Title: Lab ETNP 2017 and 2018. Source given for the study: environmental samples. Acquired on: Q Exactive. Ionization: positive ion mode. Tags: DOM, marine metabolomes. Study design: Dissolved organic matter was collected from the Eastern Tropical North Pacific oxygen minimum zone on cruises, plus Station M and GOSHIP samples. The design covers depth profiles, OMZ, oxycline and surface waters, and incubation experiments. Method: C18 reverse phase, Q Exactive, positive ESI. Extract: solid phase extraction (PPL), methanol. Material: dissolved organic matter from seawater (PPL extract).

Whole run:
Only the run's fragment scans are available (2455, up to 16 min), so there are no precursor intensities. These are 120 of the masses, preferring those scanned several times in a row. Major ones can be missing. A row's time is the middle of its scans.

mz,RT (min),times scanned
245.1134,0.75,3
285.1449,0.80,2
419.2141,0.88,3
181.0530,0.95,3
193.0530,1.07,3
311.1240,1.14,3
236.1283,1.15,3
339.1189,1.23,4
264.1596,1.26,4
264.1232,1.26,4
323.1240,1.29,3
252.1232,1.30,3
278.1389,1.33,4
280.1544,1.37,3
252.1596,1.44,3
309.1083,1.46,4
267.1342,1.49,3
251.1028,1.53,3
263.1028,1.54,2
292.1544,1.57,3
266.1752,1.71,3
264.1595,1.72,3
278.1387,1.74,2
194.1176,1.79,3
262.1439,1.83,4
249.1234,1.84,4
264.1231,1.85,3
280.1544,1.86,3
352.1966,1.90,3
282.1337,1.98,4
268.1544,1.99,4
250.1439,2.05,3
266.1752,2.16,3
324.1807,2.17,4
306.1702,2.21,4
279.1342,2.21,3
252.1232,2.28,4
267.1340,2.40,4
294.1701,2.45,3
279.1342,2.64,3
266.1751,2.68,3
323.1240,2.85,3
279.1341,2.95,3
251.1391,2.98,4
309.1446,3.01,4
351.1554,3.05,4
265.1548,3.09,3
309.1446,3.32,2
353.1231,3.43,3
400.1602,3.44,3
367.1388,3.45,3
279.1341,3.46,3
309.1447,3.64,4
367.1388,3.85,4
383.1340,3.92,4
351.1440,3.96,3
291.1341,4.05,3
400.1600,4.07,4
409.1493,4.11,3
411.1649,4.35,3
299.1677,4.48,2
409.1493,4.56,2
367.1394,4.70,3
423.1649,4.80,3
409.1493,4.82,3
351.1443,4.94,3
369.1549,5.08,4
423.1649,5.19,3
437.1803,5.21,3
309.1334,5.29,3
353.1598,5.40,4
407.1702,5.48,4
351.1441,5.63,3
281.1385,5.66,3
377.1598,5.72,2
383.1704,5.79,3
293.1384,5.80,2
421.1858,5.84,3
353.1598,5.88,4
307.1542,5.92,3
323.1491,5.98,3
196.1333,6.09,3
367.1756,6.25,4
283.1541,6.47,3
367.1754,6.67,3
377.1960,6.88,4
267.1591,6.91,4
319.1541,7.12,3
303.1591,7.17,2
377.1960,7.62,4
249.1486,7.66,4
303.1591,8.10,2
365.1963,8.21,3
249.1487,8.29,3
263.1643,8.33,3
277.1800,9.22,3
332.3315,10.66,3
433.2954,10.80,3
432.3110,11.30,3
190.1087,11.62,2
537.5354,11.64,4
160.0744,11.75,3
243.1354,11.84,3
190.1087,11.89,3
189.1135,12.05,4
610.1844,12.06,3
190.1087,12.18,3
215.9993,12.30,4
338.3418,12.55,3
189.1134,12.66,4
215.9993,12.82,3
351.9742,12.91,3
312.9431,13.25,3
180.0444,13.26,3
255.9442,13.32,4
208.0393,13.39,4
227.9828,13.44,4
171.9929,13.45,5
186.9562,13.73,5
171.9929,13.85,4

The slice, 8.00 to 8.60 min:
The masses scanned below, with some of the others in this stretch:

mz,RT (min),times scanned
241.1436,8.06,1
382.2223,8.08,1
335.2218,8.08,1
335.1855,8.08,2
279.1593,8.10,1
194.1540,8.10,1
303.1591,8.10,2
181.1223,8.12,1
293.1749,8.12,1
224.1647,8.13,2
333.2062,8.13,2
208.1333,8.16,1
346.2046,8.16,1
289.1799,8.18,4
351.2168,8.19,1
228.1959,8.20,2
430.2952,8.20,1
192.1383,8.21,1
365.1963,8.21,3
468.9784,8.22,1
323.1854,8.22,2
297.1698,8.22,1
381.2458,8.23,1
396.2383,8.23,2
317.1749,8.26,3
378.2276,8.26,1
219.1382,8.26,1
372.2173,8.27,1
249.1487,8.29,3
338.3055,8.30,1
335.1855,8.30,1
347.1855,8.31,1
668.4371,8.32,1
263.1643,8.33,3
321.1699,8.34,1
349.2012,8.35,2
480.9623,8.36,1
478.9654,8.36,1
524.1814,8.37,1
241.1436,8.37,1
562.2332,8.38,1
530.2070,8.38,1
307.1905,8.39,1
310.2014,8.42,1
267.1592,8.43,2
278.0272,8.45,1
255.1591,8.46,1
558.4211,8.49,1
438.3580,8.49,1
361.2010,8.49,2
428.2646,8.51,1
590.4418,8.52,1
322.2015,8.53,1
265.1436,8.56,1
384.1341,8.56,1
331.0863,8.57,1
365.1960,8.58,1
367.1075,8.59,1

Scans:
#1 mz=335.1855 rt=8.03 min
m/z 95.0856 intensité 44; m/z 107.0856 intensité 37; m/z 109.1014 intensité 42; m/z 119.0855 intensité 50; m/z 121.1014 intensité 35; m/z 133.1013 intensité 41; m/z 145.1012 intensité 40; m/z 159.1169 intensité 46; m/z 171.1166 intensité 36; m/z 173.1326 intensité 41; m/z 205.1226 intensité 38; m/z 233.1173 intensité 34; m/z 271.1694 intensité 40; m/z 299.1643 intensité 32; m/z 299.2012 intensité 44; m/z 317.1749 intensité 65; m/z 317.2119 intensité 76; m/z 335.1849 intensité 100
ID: Composition C19H27O5+; not identified further.
Fragment ions: 335.1849 = C19H27O5+ precursor; 317.1749 = C19H25O4+; 299.1643 = C19H23O3+; 271.1694 = C18H23O2+; 233.1173 = C14H17O3+; 205.1226 = C13H17O2+; 173.1326 = C13H17+; 171.1166 = C13H15+; 119.0855 = C9H11+; 109.1014 = C8H13+; 107.0856 = C8H11+; 95.0856 = C7H11+

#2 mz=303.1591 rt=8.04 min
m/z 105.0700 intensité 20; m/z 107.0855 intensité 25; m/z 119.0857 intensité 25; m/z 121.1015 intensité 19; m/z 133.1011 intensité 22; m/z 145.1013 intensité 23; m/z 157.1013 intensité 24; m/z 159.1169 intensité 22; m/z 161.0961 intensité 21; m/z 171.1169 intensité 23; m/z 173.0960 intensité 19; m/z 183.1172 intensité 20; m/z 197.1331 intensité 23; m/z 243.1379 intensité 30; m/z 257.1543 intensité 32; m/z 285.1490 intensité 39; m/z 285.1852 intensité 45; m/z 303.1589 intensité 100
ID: Composition C18H23O4+; not identified further.
Fragment ions: 303.1589 = C18H23O4+ precursor; 285.1490 = C18H21O3+; 257.1543 = C17H21O2+; 243.1379 = C16H19O2+; 197.1331 = C15H17+; 183.1172 = C14H15+; 173.0960 = C12H13O+; 171.1169 = C13H15+; 161.0961 = C11H13O+; 157.1013 = C12H13+; 119.0857 = C9H11+; 107.0855 = C8H11+; 105.0700 = C8H9+

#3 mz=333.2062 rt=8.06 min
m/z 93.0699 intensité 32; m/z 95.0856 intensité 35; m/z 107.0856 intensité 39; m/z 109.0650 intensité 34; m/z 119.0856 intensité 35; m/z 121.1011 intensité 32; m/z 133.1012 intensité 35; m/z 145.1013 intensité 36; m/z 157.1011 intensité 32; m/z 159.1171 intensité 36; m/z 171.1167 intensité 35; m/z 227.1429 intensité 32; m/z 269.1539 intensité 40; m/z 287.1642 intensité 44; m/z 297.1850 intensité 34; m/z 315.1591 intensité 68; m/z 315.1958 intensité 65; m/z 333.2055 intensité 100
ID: Composition C20H29O4+; not identified further.
Fragment ions: 333.2055 = C20H29O4+ precursor; 315.1958 = C20H27O3+; 297.1850 = C20H25O2+; 287.1642 = C18H23O3+; 269.1539 = C18H21O2+; 227.1429 = C16H19O+; 171.1167 = C13H15+; 157.1011 = C12H13+; 119.0856 = C9H11+; 109.0650 = C7H9O+; 107.0856 = C8H11+; 95.0856 = C7H11+; 93.0699 = C7H9+

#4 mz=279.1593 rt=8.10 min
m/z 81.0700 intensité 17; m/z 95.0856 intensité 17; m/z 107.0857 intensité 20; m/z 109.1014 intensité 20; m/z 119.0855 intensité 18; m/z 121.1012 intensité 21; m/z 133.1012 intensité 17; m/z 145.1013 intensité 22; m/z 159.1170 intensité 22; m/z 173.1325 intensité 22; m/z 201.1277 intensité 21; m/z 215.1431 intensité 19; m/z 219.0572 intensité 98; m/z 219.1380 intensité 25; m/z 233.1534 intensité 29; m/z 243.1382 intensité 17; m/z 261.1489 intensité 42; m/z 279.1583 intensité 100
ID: C16H23O4+; most likely C16H22O4 as [M+H]+. No structure assigned.
Fragment ions: 279.1583 = C16H23O4+ precursor; 261.1489 = C16H21O3+; 243.1382 = C16H19O2+; 233.1534 = C15H21O2+; 219.1380 = C14H19O2+; 215.1431 = C15H19O+; 201.1277 = C14H17O+; 173.1325 = C13H17+; 119.0855 = C9H11+; 109.1014 = C8H13+; 107.0857 = C8H11+; 95.0856 = C7H11+; 81.0700 = C6H9+

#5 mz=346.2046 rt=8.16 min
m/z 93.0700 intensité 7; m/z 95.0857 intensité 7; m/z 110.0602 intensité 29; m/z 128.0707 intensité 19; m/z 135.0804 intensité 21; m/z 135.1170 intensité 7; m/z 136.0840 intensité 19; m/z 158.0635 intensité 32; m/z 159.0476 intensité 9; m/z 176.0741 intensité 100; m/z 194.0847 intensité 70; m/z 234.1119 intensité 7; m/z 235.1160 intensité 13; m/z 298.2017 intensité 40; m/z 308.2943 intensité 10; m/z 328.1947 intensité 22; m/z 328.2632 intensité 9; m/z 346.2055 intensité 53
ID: Best ion formula, uncertain: C17H32NO4S+.
Fragment ions: 346.2055 = C17H32NO4S+ precursor; 328.1947 = C17H30NO3S+; 298.2017 = C16H28NO4+; 235.1160 = C14H19OS+; 194.0847 = C7H16NO3S+; 176.0741 = C7H14NO2S+; 159.0476 = C7H11O2S+; 158.0635 = C7H12NOS+; 135.1170 = C10H15+; 128.0707 = C6H10NO2+; 110.0602 = C6H8NO+; 95.0857 = C7H11+; 93.0700 = C7H9+

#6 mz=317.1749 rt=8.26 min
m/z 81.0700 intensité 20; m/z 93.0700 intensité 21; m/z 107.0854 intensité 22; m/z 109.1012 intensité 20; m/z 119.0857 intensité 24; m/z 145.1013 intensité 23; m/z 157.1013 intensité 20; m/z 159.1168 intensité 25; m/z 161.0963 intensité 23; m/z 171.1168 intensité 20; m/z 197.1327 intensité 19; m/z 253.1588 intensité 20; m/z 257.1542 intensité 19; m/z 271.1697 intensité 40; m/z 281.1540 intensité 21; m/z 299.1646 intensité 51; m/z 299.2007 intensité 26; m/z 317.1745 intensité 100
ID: C19H25O4+; most likely C19H24O4 as [M+H]+. No structure assigned.
Fragment ions: 317.1745 = C19H25O4+ precursor; 299.1646 = C19H23O3+; 281.1540 = C19H21O2+; 271.1697 = C18H23O2+; 257.1542 = C17H21O2+; 253.1588 = C18H21O+; 197.1327 = C15H17+; 171.1168 = C13H15+; 161.0963 = C11H13O+; 157.1013 = C12H13+; 119.0857 = C9H11+; 109.1012 = C8H13+; 107.0854 = C8H11+; 93.0700 = C7H9+; 81.0700 = C6H9+

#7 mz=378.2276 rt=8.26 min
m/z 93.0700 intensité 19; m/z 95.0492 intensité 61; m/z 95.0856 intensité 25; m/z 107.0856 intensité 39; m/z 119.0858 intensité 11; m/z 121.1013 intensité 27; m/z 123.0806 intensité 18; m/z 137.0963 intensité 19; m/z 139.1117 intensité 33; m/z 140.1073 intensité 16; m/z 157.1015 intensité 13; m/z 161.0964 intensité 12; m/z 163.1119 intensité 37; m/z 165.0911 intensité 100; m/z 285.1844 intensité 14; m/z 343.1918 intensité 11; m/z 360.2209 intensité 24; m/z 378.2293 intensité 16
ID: Composition C21H32NO5+; not identified further.
Fragment ions: 378.2293 = C21H32NO5+ precursor; 285.1844 = C19H25O2+; 165.0911 = C10H13O2+; 163.1119 = C11H15O+; 161.0964 = C11H13O+; 157.1015 = C12H13+; 140.1073 = C8H14NO+; 139.1117 = C9H15O+; 137.0963 = C9H13O+; 123.0806 = C8H11O+; 119.0858 = C9H11+; 107.0856 = C8H11+; 95.0856 = C7H11+; 95.0492 = C6H7O+; 93.0700 = C7H9+

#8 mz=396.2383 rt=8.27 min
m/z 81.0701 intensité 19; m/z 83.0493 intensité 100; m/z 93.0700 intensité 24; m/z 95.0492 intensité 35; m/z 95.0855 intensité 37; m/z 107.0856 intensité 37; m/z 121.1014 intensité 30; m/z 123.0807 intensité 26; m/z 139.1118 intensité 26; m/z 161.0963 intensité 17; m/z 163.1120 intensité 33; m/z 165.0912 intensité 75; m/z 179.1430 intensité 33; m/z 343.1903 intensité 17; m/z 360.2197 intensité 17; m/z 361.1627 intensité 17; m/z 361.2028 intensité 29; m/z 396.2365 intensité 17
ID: Composition C21H34NO6+; not identified further.
Fragment ions: 396.2365 = C21H34NO6+ precursor; 343.1903 = C21H27O4+; 179.1430 = C12H19O+; 165.0912 = C10H13O2+; 163.1120 = C11H15O+; 161.0963 = C11H13O+; 139.1118 = C9H15O+; 123.0807 = C8H11O+; 107.0856 = C8H11+; 95.0855 = C7H11+; 95.0492 = C6H7O+; 93.0700 = C7H9+; 83.0493 = C5H7O+; 81.0701 = C6H9+

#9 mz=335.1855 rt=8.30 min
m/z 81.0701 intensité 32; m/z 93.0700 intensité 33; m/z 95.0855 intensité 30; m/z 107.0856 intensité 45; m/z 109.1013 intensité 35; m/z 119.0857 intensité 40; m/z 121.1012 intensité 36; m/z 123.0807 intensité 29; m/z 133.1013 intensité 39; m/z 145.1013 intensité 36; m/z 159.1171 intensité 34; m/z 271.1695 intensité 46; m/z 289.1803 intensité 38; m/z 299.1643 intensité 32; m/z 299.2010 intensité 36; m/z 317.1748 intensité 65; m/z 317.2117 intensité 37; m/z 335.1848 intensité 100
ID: Composition C19H27O5+; not identified further.
Fragment ions: 335.1848 = C19H27O5+ precursor; 317.1748 = C19H25O4+; 299.1643 = C19H23O3+; 289.1803 = C18H25O3+; 271.1695 = C18H23O2+; 123.0807 = C8H11O+; 119.0857 = C9H11+; 109.1013 = C8H13+; 107.0856 = C8H11+; 95.0855 = C7H11+; 93.0700 = C7H9+; 81.0701 = C6H9+

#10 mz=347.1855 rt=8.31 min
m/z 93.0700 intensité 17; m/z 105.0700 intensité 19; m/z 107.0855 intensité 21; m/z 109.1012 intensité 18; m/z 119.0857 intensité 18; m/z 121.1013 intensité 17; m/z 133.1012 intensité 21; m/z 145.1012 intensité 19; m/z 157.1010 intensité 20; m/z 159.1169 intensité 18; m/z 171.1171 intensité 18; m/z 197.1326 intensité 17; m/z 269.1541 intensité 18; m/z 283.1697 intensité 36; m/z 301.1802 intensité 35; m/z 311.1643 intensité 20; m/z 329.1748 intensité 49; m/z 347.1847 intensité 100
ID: Composition C20H27O5+; not identified further.
Fragment ions: 347.1847 = C20H27O5+ precursor; 329.1748 = C20H25O4+; 311.1643 = C20H23O3+; 301.1802 = C19H25O3+; 283.1697 = C19H23O2+; 269.1541 = C18H21O2+; 197.1326 = C15H17+; 171.1171 = C13H15+; 157.1010 = C12H13+; 119.0857 = C9H11+; 109.1012 = C8H13+; 107.0855 = C8H11+; 105.0700 = C8H9+; 93.0700 = C7H9+

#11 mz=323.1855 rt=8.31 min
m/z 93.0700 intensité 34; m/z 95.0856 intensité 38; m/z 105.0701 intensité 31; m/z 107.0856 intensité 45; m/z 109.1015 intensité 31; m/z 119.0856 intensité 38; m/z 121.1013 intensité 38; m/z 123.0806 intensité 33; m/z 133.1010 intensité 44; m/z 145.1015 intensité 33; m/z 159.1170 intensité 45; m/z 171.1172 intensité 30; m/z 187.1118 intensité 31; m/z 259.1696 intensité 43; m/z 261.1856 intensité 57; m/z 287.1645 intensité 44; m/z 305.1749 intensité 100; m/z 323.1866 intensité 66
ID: C18H27O5+; most likely C18H26O5 as [M+H]+. No structure assigned.
Fragment ions: 323.1866 = C18H27O5+ precursor; 305.1749 = C18H25O4+; 287.1645 = C18H23O3+; 261.1856 = C17H25O2+; 259.1696 = C17H23O2+; 187.1118 = C13H15O+; 171.1172 = C13H15+; 123.0806 = C8H11O+; 119.0856 = C9H11+; 109.1015 = C8H13+; 107.0856 = C8H11+; 105.0701 = C8H9+; 95.0856 = C7H11+; 93.0700 = C7H9+

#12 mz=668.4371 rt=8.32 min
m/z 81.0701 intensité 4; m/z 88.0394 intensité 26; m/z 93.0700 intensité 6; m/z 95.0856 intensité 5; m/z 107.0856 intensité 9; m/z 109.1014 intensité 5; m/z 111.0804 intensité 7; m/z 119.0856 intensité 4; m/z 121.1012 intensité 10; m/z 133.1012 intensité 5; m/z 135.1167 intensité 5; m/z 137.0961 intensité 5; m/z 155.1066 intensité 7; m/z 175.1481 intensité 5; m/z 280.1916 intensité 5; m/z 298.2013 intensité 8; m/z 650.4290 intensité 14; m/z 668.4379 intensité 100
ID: Composition C36H62NO10+; not identified further.
Fragment ions: 668.4379 = C36H62NO10+ precursor; 298.2013 = C16H28NO4+; 280.1916 = C16H26NO3+; 175.1481 = C13H19+; 155.1066 = C9H15O2+; 137.0961 = C9H13O+; 135.1167 = C10H15+; 119.0856 = C9H11+; 111.0804 = C7H11O+; 109.1014 = C8H13+; 107.0856 = C8H11+; 95.0856 = C7H11+; 93.0700 = C7H9+; 88.0394 = C3H6NO2+; 81.0701 = C6H9+

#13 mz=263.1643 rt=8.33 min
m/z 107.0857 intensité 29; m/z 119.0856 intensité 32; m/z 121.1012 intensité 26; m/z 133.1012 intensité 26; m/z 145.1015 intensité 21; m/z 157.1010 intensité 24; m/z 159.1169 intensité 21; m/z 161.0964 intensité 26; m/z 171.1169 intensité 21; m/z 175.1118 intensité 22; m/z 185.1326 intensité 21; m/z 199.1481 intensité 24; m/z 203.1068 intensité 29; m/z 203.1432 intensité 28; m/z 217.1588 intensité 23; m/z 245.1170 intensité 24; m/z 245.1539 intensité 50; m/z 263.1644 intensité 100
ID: Composition C16H23O3+; not identified further.
Fragment ions: 263.1644 = C16H23O3+ precursor; 245.1539 = C16H21O2+; 217.1588 = C15H21O+; 203.1432 = C14H19O+; 203.1068 = C13H15O2+; 199.1481 = C15H19+; 185.1326 = C14H17+; 175.1118 = C12H15O+; 171.1169 = C13H15+; 161.0964 = C11H13O+; 157.1010 = C12H13+; 119.0856 = C9H11+; 107.0857 = C8H11+

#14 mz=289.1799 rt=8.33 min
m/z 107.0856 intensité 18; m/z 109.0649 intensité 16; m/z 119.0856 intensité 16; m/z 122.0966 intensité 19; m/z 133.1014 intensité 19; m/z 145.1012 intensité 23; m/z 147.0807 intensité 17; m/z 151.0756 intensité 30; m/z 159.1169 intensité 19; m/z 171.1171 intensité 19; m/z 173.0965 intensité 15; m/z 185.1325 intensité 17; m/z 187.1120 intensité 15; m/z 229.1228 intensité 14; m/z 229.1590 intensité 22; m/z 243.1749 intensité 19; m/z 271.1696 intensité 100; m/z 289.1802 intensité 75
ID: Composition C18H25O3+; not identified further.
Fragment ions: 289.1802 = C18H25O3+ precursor; 271.1696 = C18H23O2+; 243.1749 = C17H23O+; 229.1590 = C16H21O+; 229.1228 = C15H17O2+; 187.1120 = C13H15O+; 185.1325 = C14H17+; 173.0965 = C12H13O+; 171.1171 = C13H15+; 151.0756 = C9H11O2+; 147.0807 = C10H11O+; 119.0856 = C9H11+; 109.0649 = C7H9O+; 107.0856 = C8H11+

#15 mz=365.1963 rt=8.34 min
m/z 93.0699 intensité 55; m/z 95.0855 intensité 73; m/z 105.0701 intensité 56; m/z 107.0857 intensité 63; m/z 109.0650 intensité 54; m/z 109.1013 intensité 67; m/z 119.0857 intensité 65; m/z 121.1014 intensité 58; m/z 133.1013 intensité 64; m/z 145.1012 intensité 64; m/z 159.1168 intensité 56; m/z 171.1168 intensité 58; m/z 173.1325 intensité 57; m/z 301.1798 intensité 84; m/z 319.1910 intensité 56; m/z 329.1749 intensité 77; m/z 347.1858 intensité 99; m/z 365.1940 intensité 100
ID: C20H29O6+; most likely C20H28O6 as [M+H]+. No structure assigned. Class: Prenol lipids.
Fragment ions: 365.1940 = C20H29O6+ precursor; 347.1858 = C20H27O5+; 329.1749 = C20H25O4+; 319.1910 = C19H27O4+; 301.1798 = C19H25O3+; 173.1325 = C13H17+; 171.1168 = C13H15+; 119.0857 = C9H11+; 109.1013 = C8H13+; 109.0650 = C7H9O+; 107.0857 = C8H11+; 105.0701 = C8H9+; 95.0855 = C7H11+; 93.0699 = C7H9+

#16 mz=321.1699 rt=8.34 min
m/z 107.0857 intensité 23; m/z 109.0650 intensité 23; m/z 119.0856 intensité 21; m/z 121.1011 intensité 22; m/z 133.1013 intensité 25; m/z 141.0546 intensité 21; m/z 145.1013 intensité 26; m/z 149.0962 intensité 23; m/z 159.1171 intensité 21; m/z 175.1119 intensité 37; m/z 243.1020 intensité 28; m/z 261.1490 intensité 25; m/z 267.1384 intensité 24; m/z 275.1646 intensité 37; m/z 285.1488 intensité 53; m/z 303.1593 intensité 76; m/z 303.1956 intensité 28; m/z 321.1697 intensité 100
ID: Composition C18H25O5+; not identified further.
Fragment ions: 321.1697 = C18H25O5+ precursor; 303.1593 = C18H23O4+; 285.1488 = C18H21O3+; 275.1646 = C17H23O3+; 267.1384 = C18H19O2+; 261.1490 = C16H21O3+; 243.1020 = C15H15O3+; 175.1119 = C12H15O+; 149.0962 = C10H13O+; 141.0546 = C7H9O3+; 119.0856 = C9H11+; 109.0650 = C7H9O+; 107.0857 = C8H11+

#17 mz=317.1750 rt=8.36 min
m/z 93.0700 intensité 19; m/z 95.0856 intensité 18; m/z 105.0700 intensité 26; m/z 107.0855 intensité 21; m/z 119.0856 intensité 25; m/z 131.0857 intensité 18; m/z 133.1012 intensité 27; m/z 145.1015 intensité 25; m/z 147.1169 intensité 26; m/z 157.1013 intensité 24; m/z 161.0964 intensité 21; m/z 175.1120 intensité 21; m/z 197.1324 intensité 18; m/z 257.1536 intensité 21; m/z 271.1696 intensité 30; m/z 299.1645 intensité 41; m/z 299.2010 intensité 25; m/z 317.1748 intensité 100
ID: Composition C19H25O4+; not identified further.
Fragment ions: 317.1748 = C19H25O4+ precursor; 299.1645 = C19H23O3+; 271.1696 = C18H23O2+; 257.1536 = C17H21O2+; 197.1324 = C15H17+; 175.1120 = C12H15O+; 161.0964 = C11H13O+; 157.1013 = C12H13+; 147.1169 = C11H15+; 131.0857 = C10H11+; 119.0856 = C9H11+; 107.0855 = C8H11+; 105.0700 = C8H9+; 95.0856 = C7H11+; 93.0700 = C7H9+

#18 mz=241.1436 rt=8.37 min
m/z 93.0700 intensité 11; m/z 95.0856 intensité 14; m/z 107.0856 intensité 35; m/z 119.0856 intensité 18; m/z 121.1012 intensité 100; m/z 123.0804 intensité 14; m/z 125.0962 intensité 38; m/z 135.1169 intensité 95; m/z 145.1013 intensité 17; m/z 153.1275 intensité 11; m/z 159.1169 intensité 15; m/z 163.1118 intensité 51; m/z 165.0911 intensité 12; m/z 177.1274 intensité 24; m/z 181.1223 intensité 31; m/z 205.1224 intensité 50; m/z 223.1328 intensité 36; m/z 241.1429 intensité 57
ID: C13H21O4+; most likely C13H20O4 as [M+H]+. No structure assigned.
Fragment ions: 241.1429 = C13H21O4+ precursor; 223.1328 = C13H19O3+; 205.1224 = C13H17O2+; 181.1223 = C11H17O2+; 177.1274 = C12H17O+; 165.0911 = C10H13O2+; 163.1118 = C11H15O+; 153.1275 = C10H17O+; 135.1169 = C10H15+; 125.0962 = C8H13O+; 123.0804 = C8H11O+; 119.0856 = C9H11+; 107.0856 = C8H11+; 95.0856 = C7H11+; 93.0700 = C7H9+

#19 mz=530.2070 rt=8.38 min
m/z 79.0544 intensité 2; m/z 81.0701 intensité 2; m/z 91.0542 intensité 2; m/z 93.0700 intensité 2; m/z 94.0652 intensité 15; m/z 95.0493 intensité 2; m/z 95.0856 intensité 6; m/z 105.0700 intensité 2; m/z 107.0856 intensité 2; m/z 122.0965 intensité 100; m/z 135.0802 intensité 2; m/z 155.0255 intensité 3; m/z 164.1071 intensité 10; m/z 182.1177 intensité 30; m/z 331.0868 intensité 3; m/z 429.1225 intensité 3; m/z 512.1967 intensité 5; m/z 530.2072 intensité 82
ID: C33H28N3O4+; most likely C33H27N3O4 as [M+H]+. No structure assigned. This scan alone may not settle the call.
Fragment ions: 530.2072 = C33H28N3O4+ precursor; 512.1967 = C33H26N3O3+; 182.1177 = C10H16NO2+; 164.1071 = C10H14NO+; 122.0965 = C8H12N+; 95.0856 = C7H11+; 94.0652 = C6H8N+

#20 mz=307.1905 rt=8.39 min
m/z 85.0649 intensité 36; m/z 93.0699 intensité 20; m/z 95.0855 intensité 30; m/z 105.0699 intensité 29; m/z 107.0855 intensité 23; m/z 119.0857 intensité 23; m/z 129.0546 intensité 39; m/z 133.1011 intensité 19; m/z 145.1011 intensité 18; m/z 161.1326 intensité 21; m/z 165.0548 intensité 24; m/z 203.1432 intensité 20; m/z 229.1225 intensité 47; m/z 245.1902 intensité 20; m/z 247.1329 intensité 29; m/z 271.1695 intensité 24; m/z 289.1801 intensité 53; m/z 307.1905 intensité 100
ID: Composition C18H27O4+; not identified further.
Fragment ions: 307.1905 = C18H27O4+ precursor; 289.1801 = C18H25O3+; 271.1695 = C18H23O2+; 247.1329 = C15H19O3+; 245.1902 = C17H25O+; 229.1225 = C15H17O2+; 203.1432 = C14H19O+; 165.0548 = C9H9O3+; 161.1326 = C12H17+; 129.0546 = C6H9O3+; 119.0857 = C9H11+; 107.0855 = C8H11+; 105.0699 = C8H9+; 95.0855 = C7H11+; 93.0699 = C7H9+; 85.0649 = C5H9O+

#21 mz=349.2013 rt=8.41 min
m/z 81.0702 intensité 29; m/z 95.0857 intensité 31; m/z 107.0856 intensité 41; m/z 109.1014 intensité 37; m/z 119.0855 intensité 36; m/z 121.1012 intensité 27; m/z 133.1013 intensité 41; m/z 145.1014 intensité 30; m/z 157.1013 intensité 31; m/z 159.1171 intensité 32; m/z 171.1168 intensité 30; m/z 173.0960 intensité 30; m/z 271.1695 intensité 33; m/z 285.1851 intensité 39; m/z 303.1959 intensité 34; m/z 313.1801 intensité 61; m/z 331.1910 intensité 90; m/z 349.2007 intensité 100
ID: C20H29O5+; most likely C20H28O5 as [M+H]+. No structure assigned.
Fragment ions: 349.2007 = C20H29O5+ precursor; 331.1910 = C20H27O4+; 313.1801 = C20H25O3+; 303.1959 = C19H27O3+; 285.1851 = C19H25O2+; 271.1695 = C18H23O2+; 173.0960 = C12H13O+; 171.1168 = C13H15+; 157.1013 = C12H13+; 119.0855 = C9H11+; 109.1014 = C8H13+; 107.0856 = C8H11+; 95.0857 = C7H11+; 81.0702 = C6H9+

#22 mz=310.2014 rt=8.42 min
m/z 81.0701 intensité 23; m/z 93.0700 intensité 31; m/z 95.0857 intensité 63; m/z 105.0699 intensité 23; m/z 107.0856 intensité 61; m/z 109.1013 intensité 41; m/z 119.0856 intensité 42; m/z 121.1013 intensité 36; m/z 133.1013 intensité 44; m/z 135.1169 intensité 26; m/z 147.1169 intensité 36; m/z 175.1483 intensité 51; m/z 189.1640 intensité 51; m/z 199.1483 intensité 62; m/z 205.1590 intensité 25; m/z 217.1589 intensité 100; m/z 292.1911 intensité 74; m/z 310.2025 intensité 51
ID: Composition C17H28NO4+; not identified further.
Fragment ions: 310.2025 = C17H28NO4+ precursor; 292.1911 = C17H26NO3+; 217.1589 = C15H21O+; 205.1590 = C14H21O+; 199.1483 = C15H19+; 189.1640 = C14H21+; 175.1483 = C13H19+; 147.1169 = C11H15+; 135.1169 = C10H15+; 119.0856 = C9H11+; 109.1013 = C8H13+; 107.0856 = C8H11+; 105.0699 = C8H9+; 95.0857 = C7H11+; 93.0700 = C7H9+; 81.0701 = C6H9+

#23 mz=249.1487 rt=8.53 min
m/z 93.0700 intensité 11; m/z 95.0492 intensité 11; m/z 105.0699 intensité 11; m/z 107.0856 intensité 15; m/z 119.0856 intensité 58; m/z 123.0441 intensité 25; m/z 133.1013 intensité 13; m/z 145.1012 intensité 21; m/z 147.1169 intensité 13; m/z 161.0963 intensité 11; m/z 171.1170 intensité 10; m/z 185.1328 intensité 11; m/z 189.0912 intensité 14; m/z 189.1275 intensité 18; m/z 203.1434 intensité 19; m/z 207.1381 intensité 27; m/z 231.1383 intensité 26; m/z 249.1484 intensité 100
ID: Composition C15H21O3+; not identified further.
Fragment ions: 249.1484 = C15H21O3+ precursor; 231.1383 = C15H19O2+; 207.1381 = C13H19O2+; 203.1434 = C14H19O+; 189.1275 = C13H17O+; 189.0912 = C12H13O2+; 185.1328 = C14H17+; 171.1170 = C13H15+; 161.0963 = C11H13O+; 147.1169 = C11H15+; 123.0441 = C7H7O2+; 119.0856 = C9H11+; 107.0856 = C8H11+; 105.0699 = C8H9+; 95.0492 = C6H7O+; 93.0700 = C7H9+

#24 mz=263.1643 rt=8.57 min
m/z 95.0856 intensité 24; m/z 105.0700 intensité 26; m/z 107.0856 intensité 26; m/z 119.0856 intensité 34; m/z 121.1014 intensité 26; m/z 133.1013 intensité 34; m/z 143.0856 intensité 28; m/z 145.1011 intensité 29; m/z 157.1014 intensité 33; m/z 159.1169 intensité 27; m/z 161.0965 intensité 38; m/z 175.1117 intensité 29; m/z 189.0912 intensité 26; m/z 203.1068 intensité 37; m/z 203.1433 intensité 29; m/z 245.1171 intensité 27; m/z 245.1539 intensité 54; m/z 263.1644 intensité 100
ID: Composition C16H23O3+; not identified further.
Fragment ions: 263.1644 = C16H23O3+ precursor; 245.1539 = C16H21O2+; 203.1433 = C14H19O+; 203.1068 = C13H15O2+; 189.0912 = C12H13O2+; 175.1117 = C12H15O+; 161.0965 = C11H13O+; 157.1014 = C12H13+; 143.0856 = C11H11+; 119.0856 = C9H11+; 107.0856 = C8H11+; 105.0700 = C8H9+; 95.0856 = C7H11+

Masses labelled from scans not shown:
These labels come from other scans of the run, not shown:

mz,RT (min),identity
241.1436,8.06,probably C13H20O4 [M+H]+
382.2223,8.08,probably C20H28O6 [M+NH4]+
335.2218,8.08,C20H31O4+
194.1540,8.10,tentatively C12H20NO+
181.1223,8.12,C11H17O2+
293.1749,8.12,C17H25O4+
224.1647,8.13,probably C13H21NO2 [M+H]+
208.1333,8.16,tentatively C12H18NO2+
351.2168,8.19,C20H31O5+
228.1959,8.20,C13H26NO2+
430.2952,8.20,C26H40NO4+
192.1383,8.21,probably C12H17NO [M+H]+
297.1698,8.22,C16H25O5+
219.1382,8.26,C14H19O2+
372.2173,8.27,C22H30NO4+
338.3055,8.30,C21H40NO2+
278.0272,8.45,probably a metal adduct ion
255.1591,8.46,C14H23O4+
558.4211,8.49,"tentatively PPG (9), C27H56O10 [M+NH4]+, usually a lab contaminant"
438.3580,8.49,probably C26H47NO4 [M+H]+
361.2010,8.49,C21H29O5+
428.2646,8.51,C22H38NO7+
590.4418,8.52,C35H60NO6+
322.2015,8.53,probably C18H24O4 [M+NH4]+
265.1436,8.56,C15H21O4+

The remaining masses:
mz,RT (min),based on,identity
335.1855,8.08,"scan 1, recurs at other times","C19H27O5+ (perhaps background, or a peak's tail)"
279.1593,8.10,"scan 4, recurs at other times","probably C16H22O4 [M+H]+ (perhaps background, or a peak's tail)"
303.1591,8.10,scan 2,C18H23O4+
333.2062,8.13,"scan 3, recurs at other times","C20H29O4+ (perhaps background, or a peak's tail)"
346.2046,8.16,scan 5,tentatively C17H32NO4S+
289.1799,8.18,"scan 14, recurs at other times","C18H25O3+ (perhaps background, or a peak's tail)"
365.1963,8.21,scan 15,probably C20H28O6 [M+H]+
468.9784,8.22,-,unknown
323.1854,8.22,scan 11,probably C18H26O5 [M+H]+
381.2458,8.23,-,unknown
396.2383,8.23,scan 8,C21H34NO6+
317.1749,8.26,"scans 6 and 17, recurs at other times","probably C19H24O4 [M+H]+ (perhaps background, or a peak's tail)"
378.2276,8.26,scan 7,C21H32NO5+
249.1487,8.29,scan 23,C15H21O3+
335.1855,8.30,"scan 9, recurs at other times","C19H27O5+ (perhaps background, or a peak's tail)"
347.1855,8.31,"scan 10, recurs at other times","C20H27O5+ (perhaps background, or a peak's tail)"
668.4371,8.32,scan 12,C36H62NO10+
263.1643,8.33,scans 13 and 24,C16H23O3+
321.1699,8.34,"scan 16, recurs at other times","C18H25O5+ (perhaps background, or a peak's tail)"
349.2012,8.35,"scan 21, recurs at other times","probably C20H28O5 [M+H]+ (perhaps background, or a peak's tail)"
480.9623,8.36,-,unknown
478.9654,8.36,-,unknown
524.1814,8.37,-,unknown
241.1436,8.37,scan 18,probably C13H20O4 [M+H]+
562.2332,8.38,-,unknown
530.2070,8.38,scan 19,probably C33H27N3O4 [M+H]+
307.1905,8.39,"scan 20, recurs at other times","C18H27O4+ (perhaps background, or a peak's tail)"
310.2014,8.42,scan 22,C17H28NO4+
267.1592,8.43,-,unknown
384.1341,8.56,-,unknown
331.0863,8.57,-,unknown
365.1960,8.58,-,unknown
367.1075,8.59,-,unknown